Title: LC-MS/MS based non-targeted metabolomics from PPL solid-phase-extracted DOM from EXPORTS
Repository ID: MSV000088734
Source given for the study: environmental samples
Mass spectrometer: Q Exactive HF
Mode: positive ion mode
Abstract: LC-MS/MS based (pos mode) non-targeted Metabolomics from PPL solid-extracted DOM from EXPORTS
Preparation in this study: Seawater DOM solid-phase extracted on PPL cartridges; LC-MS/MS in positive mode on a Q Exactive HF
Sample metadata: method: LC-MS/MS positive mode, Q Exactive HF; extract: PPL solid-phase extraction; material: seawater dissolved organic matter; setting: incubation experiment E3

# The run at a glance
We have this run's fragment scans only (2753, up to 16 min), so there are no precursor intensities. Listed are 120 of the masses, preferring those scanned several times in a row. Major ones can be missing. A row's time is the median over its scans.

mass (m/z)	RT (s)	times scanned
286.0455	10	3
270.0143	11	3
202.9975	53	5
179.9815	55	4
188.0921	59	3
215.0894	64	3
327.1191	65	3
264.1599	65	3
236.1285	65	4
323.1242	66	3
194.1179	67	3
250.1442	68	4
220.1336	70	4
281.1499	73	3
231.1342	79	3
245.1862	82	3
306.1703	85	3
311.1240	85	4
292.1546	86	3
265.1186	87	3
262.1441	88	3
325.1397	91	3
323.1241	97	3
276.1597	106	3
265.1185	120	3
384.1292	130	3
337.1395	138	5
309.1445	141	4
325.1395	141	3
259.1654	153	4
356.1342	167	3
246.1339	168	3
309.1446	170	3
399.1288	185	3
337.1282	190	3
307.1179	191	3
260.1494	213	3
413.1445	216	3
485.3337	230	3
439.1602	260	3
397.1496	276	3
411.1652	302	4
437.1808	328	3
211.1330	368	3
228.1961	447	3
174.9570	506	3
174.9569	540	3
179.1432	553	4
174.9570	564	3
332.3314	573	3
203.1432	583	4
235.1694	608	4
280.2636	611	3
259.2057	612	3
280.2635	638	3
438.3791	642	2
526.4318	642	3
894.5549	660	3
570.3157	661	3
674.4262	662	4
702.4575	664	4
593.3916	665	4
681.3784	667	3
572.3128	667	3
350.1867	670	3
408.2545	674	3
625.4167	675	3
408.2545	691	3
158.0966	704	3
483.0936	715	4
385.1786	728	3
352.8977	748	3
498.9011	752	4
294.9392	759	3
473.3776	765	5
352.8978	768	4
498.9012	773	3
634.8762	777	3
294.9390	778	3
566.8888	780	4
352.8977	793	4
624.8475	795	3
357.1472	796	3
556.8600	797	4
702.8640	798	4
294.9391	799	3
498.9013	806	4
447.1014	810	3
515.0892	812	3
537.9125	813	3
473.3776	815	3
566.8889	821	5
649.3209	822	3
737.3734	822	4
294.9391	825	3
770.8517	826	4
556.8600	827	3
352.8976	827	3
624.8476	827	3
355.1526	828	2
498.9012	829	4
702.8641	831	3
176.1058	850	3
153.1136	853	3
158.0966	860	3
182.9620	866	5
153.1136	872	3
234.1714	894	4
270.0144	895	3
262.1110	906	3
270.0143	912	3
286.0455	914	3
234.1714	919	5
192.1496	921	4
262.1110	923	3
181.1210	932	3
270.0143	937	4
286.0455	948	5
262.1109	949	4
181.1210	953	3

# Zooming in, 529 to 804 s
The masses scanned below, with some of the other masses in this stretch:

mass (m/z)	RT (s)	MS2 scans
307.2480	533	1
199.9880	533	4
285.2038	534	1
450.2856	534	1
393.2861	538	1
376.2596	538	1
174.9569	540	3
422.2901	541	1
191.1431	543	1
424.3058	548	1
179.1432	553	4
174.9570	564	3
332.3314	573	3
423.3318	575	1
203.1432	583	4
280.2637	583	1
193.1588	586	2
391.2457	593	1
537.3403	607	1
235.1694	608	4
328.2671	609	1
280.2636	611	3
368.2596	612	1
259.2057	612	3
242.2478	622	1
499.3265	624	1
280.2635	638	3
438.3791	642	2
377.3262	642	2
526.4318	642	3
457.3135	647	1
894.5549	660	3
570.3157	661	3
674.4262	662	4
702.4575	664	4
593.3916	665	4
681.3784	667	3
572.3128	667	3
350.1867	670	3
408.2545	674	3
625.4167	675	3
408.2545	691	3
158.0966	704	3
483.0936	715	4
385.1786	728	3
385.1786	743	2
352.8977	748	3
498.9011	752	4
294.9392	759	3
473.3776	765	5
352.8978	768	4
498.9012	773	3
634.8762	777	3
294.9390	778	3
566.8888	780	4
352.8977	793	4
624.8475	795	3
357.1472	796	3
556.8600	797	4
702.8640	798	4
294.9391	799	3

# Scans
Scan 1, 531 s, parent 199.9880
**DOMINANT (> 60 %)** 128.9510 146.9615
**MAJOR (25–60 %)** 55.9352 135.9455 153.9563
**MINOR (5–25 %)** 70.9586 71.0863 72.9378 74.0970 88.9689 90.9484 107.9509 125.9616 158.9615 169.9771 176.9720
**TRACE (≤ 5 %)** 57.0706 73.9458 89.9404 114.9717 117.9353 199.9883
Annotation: Likely inorganic or metal-containing ion.

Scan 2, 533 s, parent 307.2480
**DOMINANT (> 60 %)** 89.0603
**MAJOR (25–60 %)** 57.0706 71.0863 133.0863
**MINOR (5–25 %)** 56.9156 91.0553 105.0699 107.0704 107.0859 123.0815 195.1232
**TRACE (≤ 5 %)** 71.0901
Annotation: Likely CCCCCCCCOCCOCCOCCOCCO (C16H34O5, [M+H]+). Class: Organooxygen compounds.
Annotated peaks:
  m/z 195.1232 C8H19O5+ (C8H16 lost)
  m/z 133.0863 C6H13O3+ (C10H22O2 lost)
  m/z 123.0815 C8H11O+
  m/z 107.0859 C8H11+
  m/z 107.0704 C4H11O3+
  m/z 105.0699 C8H9+
  m/z 91.0553 C7H7+
  m/z 89.0603 C4H9O2+
  m/z 71.0863 C5H11+
  m/z 57.0706 C4H9+
Candidates for C16H34O5 [M+H]+, with the chance of each:
  0.81 CCCCCCCCOCCOCCOCCOCCO
  0.19 something else

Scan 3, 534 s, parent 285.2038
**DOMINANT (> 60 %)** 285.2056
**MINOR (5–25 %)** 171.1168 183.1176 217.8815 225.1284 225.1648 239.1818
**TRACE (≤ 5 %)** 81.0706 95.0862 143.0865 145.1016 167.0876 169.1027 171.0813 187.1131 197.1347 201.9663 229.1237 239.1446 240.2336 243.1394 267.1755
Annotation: Small ions: 81.0706 C6H9+. No formula scored well. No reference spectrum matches.

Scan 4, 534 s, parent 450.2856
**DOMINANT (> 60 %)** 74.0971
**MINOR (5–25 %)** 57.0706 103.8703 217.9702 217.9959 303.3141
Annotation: Ion formula probably C25H40NO6+. A better scan would help confirm this.
Annotated peaks:
  m/z 74.0971 C4H12N+
  m/z 57.0706 C4H9+

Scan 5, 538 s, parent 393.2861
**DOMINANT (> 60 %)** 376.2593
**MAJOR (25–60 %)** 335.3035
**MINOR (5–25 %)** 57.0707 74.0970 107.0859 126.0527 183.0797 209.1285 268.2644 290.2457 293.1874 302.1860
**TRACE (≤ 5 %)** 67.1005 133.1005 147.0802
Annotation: Ion formula probably C21H37N4O3+.

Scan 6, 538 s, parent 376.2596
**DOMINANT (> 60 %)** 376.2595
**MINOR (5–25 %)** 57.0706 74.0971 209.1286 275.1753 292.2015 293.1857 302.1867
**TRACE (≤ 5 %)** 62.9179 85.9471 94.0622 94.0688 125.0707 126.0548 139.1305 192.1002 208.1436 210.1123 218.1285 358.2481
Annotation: Likely CC(C)(C)C(=O)Nc1cc(NC(=O)C(C)(C)C)cc(NC(=O)C(C)(C)C)c1 (C21H33N3O3, [M+H]+). Class: Benzene and substituted derivatives.
Annotated peaks:
  m/z 376.2595 precursor
  m/z 302.1867 C17H24N3O2+ (C4H10O lost)
  m/z 210.1123 C11H16NO3+ (C10H18N2 lost)
  m/z 209.1286 C11H17N2O2+ (C10H17NO lost)
  m/z 126.0548 C6H8NO2+
  m/z 125.0707 C6H9N2O+
  m/z 74.0971 C4H12N+
  m/z 57.0706 C4H9+
Candidates for C21H33N3O3 [M+H]+, with the chance of each:
  0.74 CC(C)(C)C(=O)Nc1cc(NC(=O)C(C)(C)C)cc(NC(=O)C(C)(C)C)c1
  0.26 something else

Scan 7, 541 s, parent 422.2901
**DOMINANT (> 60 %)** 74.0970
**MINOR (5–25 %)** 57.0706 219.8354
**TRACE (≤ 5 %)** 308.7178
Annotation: Ion formula probably C24H40NO5+.
Annotated peaks:
  m/z 74.0970 C4H12N+
  m/z 57.0706 C4H9+

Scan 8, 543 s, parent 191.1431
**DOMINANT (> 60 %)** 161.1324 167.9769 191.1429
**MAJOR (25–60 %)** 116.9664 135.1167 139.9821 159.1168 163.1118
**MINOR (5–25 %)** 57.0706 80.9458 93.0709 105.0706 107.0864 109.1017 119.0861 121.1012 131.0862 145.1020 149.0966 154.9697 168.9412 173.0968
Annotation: Ion formula C13H19O+; adduct and structure open.
Annotated peaks:
  m/z 191.1429 precursor
  m/z 163.1118 C11H15O+ (C2H4 lost)
  m/z 161.1324 C12H17+ (CH2O lost)
  m/z 159.1168 C12H15+ (CH4O lost)
  m/z 149.0966 C10H13O+ (C3H6 lost)
  m/z 145.1020 C11H13+ (C2H6O lost)
  m/z 135.1167 C10H15+ (C3H4O lost)
  m/z 131.0862 C10H11+ (C3H8O lost)
  m/z 121.1012 C9H13+ (C4H6O lost)
  m/z 119.0861 C9H11+ (C4H8O lost)
  m/z 109.1017 C8H13+ (C5H6O lost)
  m/z 107.0864 C8H11+ (C5H8O lost)
  m/z 105.0706 C8H9+ (C5H10O lost)
  m/z 93.0709 C7H9+ (C6H10O lost)
  m/z 57.0706 C4H9+ (C9H10O lost)

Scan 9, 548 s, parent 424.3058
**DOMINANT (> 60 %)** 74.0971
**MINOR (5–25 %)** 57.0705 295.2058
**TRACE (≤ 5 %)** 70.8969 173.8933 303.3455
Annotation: Ion formula probably C24H42NO5+.
Annotated peaks:
  m/z 295.2058 C21H27O+
  m/z 74.0971 C4H12N+
  m/z 57.0705 C4H9+

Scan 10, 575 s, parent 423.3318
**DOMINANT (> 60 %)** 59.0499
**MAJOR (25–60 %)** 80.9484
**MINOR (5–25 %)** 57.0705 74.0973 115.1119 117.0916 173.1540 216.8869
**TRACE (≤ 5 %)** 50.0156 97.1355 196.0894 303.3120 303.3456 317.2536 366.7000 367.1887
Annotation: Small ions: 173.1540 C10H21O2+, 117.0916 C6H13O2+, 115.1119 C7H15O+, 59.0499 C3H7O+, 57.0705 C4H9+. No formula scored well. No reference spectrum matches.

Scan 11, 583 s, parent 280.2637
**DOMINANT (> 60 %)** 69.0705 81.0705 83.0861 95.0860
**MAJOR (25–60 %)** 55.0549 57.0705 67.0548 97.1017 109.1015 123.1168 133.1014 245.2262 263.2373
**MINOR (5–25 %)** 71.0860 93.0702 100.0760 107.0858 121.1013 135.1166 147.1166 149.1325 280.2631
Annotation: A weak lead: FA 18:2 amide, C18H33NO, [M+H]+.
Annotated peaks:
  m/z 280.2631 precursor
  m/z 263.2373 C18H31O+ (NH3 lost)
  m/z 149.1325 C11H17+ (C7H17NO lost)
  m/z 147.1166 C11H15+
  m/z 135.1166 C10H15+ (C8H19NO lost)
  m/z 133.1014 C10H13+
  m/z 123.1168 C9H15+ (C9H19NO lost)
  m/z 121.1013 C9H13+ (C9H21NO lost)
  m/z 109.1015 C8H13+ (C10H21NO lost)
  m/z 107.0858 C8H11+ (C10H23NO lost)
  m/z 100.0760 C5H10NO+ (C13H24 lost)
  m/z 97.1017 C7H13+ (C11H21NO lost)
  m/z 95.0860 C7H11+ (C11H23NO lost)
  m/z 93.0702 C7H9+ (C11H25NO lost)
  m/z 83.0861 C6H11+ (C12H23NO lost)
  m/z 81.0705 C6H9+ (C12H25NO lost)
  m/z 71.0860 C5H11+
  m/z 69.0705 C5H9+
  m/z 67.0548 C5H7+
  m/z 57.0705 C4H9+
  m/z 55.0549 C4H7+

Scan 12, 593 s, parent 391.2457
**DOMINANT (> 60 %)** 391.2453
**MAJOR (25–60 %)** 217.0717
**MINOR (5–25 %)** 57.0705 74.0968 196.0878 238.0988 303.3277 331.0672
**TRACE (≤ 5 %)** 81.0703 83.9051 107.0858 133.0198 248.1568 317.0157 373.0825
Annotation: Ion formula probably C21H36NaO5+. Another ion of the same compound would help confirm this.

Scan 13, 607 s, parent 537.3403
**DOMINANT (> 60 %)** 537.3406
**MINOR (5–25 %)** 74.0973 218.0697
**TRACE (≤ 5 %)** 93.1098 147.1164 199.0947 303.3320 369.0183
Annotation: Ion formula probably C28H50NaO8+. Another ion of the same compound would help confirm this.

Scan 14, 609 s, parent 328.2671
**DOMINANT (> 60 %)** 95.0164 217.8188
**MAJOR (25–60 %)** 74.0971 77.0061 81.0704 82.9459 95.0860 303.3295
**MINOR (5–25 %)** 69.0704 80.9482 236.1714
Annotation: Small ions: 95.0860 C7H11+, 81.0704 C6H9+, 74.0971 C4H12N+, 69.0704 C5H9+. No formula scored well. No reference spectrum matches.

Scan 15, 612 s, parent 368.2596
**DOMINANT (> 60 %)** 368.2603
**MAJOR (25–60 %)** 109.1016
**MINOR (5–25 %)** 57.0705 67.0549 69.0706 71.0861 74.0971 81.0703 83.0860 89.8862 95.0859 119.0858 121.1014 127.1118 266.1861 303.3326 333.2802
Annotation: Small ions: 127.1118 C8H15O+, 121.1014 C9H13+, 119.0858 C9H11+, 109.1016 C8H13+, 95.0859 C7H11+, 83.0860 C6H11+, 81.0703 C6H9+, 74.0971 C4H12N+, 71.0861 C5H11+, 69.0706 C5H9+, 67.0549 C5H7+, 57.0705 C4H9+. Ranked ion formulas (unconfirmed): C24H34NO2+, score 0.45. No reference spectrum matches.

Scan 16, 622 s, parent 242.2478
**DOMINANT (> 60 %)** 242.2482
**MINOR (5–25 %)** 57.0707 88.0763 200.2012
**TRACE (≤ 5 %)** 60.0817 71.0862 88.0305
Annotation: C15H32NO+; most likely C15H31NO as [M+H]+. No structure assigned. Class: Fatty Acyls.
Annotated peaks:
  m/z 242.2482 precursor
  m/z 200.2012 C12H26NO+ (C3H6 lost)
  m/z 88.0763 C4H10NO+ (C11H22 lost)
  m/z 71.0862 C5H11+ (C10H21NO lost)
  m/z 60.0817 C3H10N+ (C12H22O lost)
  m/z 57.0707 C4H9+ (C11H23NO lost)
Candidates for C15H31NO [M+H]+, with the chance of each:
  0.12 N-propyldodecanamide, CCCCCCCCCCCC(=O)NCCC
  0.05 N-(propan-2-yl)dodecanamide, CCCCCCCCCCCC(=O)NC(C)C
  0.83 something else

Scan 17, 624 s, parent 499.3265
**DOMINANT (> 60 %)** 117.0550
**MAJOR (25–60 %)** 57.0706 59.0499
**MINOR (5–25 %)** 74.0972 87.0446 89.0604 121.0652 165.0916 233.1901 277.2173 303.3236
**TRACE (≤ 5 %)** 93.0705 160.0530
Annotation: [M+H]+ of C27H46O8; a weak lead is CCCCCCCCc1ccc(OCCOCCOCCOCCOCCOCC(=O)OC)cc1 or something close to it.
Annotated peaks:
  m/z 277.2173 C18H29O2+
  m/z 233.1901 C16H25O+
  m/z 165.0916 C10H13O2+
  m/z 121.0652 C8H9O+
  m/z 117.0550 C5H9O3+
  m/z 93.0705 C7H9+
  m/z 87.0446 C4H7O2+
  m/z 59.0499 C3H7O+
  m/z 57.0706 C4H9+
Candidates for C27H46O8 [M+H]+, with the chance of each:
  0.29 CCCCCCCCc1ccc(OCCOCCOCCOCCOCCOCC(=O)OC)cc1
  0.04 COC(=O)COCCOCCOCCOCCOCCOc1ccc(C(C)(C)CC(C)(C)C)cc1 (in silico)
  0.67 something else

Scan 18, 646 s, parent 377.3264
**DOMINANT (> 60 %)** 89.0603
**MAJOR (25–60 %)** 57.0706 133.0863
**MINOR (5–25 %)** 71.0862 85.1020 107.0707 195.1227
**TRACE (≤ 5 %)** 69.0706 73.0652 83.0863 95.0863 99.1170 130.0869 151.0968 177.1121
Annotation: [M+H]+ of C21H44O5; a weak lead is 2-[2-[2-(2-tridecoxyethoxy)ethoxy]ethoxy]ethanol, CCCCCCCCCCCCCOCCOCCOCCOCCO or something close to it. Class: Organooxygen compounds.
Annotated peaks:
  m/z 195.1227 C8H19O5+ (C13H26 lost)
  m/z 107.0707 C4H11O3+
  m/z 85.1020 C6H13+
  m/z 71.0862 C5H11+
  m/z 57.0706 C4H9+

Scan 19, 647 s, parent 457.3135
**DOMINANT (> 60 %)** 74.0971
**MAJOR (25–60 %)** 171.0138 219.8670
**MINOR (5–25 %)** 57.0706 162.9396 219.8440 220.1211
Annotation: Small ions: 74.0971 C4H12N+, 57.0706 C4H9+. No formula scored well. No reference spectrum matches.

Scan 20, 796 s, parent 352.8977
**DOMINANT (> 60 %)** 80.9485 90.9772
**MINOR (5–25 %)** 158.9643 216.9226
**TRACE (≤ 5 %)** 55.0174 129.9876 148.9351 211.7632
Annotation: Likely inorganic or metal-containing ion.

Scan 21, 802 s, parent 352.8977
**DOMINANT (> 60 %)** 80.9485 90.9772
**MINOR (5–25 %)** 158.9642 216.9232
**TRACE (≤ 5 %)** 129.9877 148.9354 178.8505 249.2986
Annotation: Likely inorganic or metal-containing ion.

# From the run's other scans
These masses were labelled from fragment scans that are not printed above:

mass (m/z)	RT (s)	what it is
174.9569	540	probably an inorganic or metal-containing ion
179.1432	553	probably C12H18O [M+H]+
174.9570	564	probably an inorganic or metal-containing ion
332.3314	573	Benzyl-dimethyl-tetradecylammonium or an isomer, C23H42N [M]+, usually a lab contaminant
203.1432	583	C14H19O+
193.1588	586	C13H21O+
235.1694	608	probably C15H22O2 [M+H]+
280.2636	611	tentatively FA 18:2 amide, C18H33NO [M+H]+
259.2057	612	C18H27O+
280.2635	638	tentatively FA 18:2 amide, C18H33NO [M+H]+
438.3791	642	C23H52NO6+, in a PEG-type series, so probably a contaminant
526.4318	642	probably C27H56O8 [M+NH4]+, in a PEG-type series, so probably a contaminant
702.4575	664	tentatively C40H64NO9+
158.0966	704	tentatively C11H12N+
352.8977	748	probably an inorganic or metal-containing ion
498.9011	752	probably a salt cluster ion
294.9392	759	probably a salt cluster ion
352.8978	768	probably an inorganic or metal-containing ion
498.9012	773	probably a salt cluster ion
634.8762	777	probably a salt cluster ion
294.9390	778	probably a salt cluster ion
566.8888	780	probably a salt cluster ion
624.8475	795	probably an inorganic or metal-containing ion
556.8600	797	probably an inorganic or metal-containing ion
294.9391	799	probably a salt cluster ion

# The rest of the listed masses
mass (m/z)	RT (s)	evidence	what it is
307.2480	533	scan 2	likely CCCCCCCCOCCOCCOCCOCCO, C16H34O5 [M+H]+, usually a lab contaminant
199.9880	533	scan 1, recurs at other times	probably an inorganic or metal-containing ion (perhaps background, or a peak's tail)
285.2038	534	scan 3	unknown
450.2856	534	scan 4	tentatively C25H40NO6+
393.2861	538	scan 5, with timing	probably [M+NH4]+ of the molecule that gives 376.2596 (C21H33N3O3), usually a lab contaminant
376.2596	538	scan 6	likely CC(C)(C)C(=O)Nc1cc(NC(=O)C(C)(C)C)cc(NC(=O)C(C)(C)C)c1, C21H33N3O3 [M+H]+, usually a lab contaminant
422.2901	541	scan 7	tentatively C24H40NO5+
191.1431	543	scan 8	C13H19O+
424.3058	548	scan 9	tentatively C24H42NO5+
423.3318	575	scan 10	unknown
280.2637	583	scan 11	tentatively FA 18:2 amide, C18H33NO [M+H]+
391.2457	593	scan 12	tentatively C21H36NaO5+
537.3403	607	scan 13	tentatively C28H50NaO8+
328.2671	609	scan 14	unknown
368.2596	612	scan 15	unknown
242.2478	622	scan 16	probably C15H31NO [M+H]+
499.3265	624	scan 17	tentatively CCCCCCCCc1ccc(OCCOCCOCCOCCOCCOCC(=O)OC)cc1 or an isomer, C27H46O8 [M+H]+, usually a lab contaminant
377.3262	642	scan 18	tentatively 2-[2-[2-(2-tridecoxyethoxy)ethoxy]ethoxy]ethanol or an isomer, C21H44O5 [M+H]+, usually a lab contaminant
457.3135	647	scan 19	unknown
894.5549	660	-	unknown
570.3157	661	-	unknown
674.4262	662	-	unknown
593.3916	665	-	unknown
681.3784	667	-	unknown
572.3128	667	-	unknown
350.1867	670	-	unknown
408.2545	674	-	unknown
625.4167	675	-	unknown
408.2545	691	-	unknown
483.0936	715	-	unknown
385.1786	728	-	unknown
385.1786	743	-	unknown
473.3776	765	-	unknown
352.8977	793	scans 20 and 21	probably an inorganic or metal-containing ion
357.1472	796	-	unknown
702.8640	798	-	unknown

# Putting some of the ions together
- At 538 s, 2 masses probably come from one molecule, likely CC(C)(C)C(=O)Nc1cc(NC(=O)C(C)(C)C)cc(NC(=O)C(C)(C)C)c1 (C21H33N3O3), usually a lab contaminant: 376.2596 [M+H]+ and 393.2861 [M+NH4]+.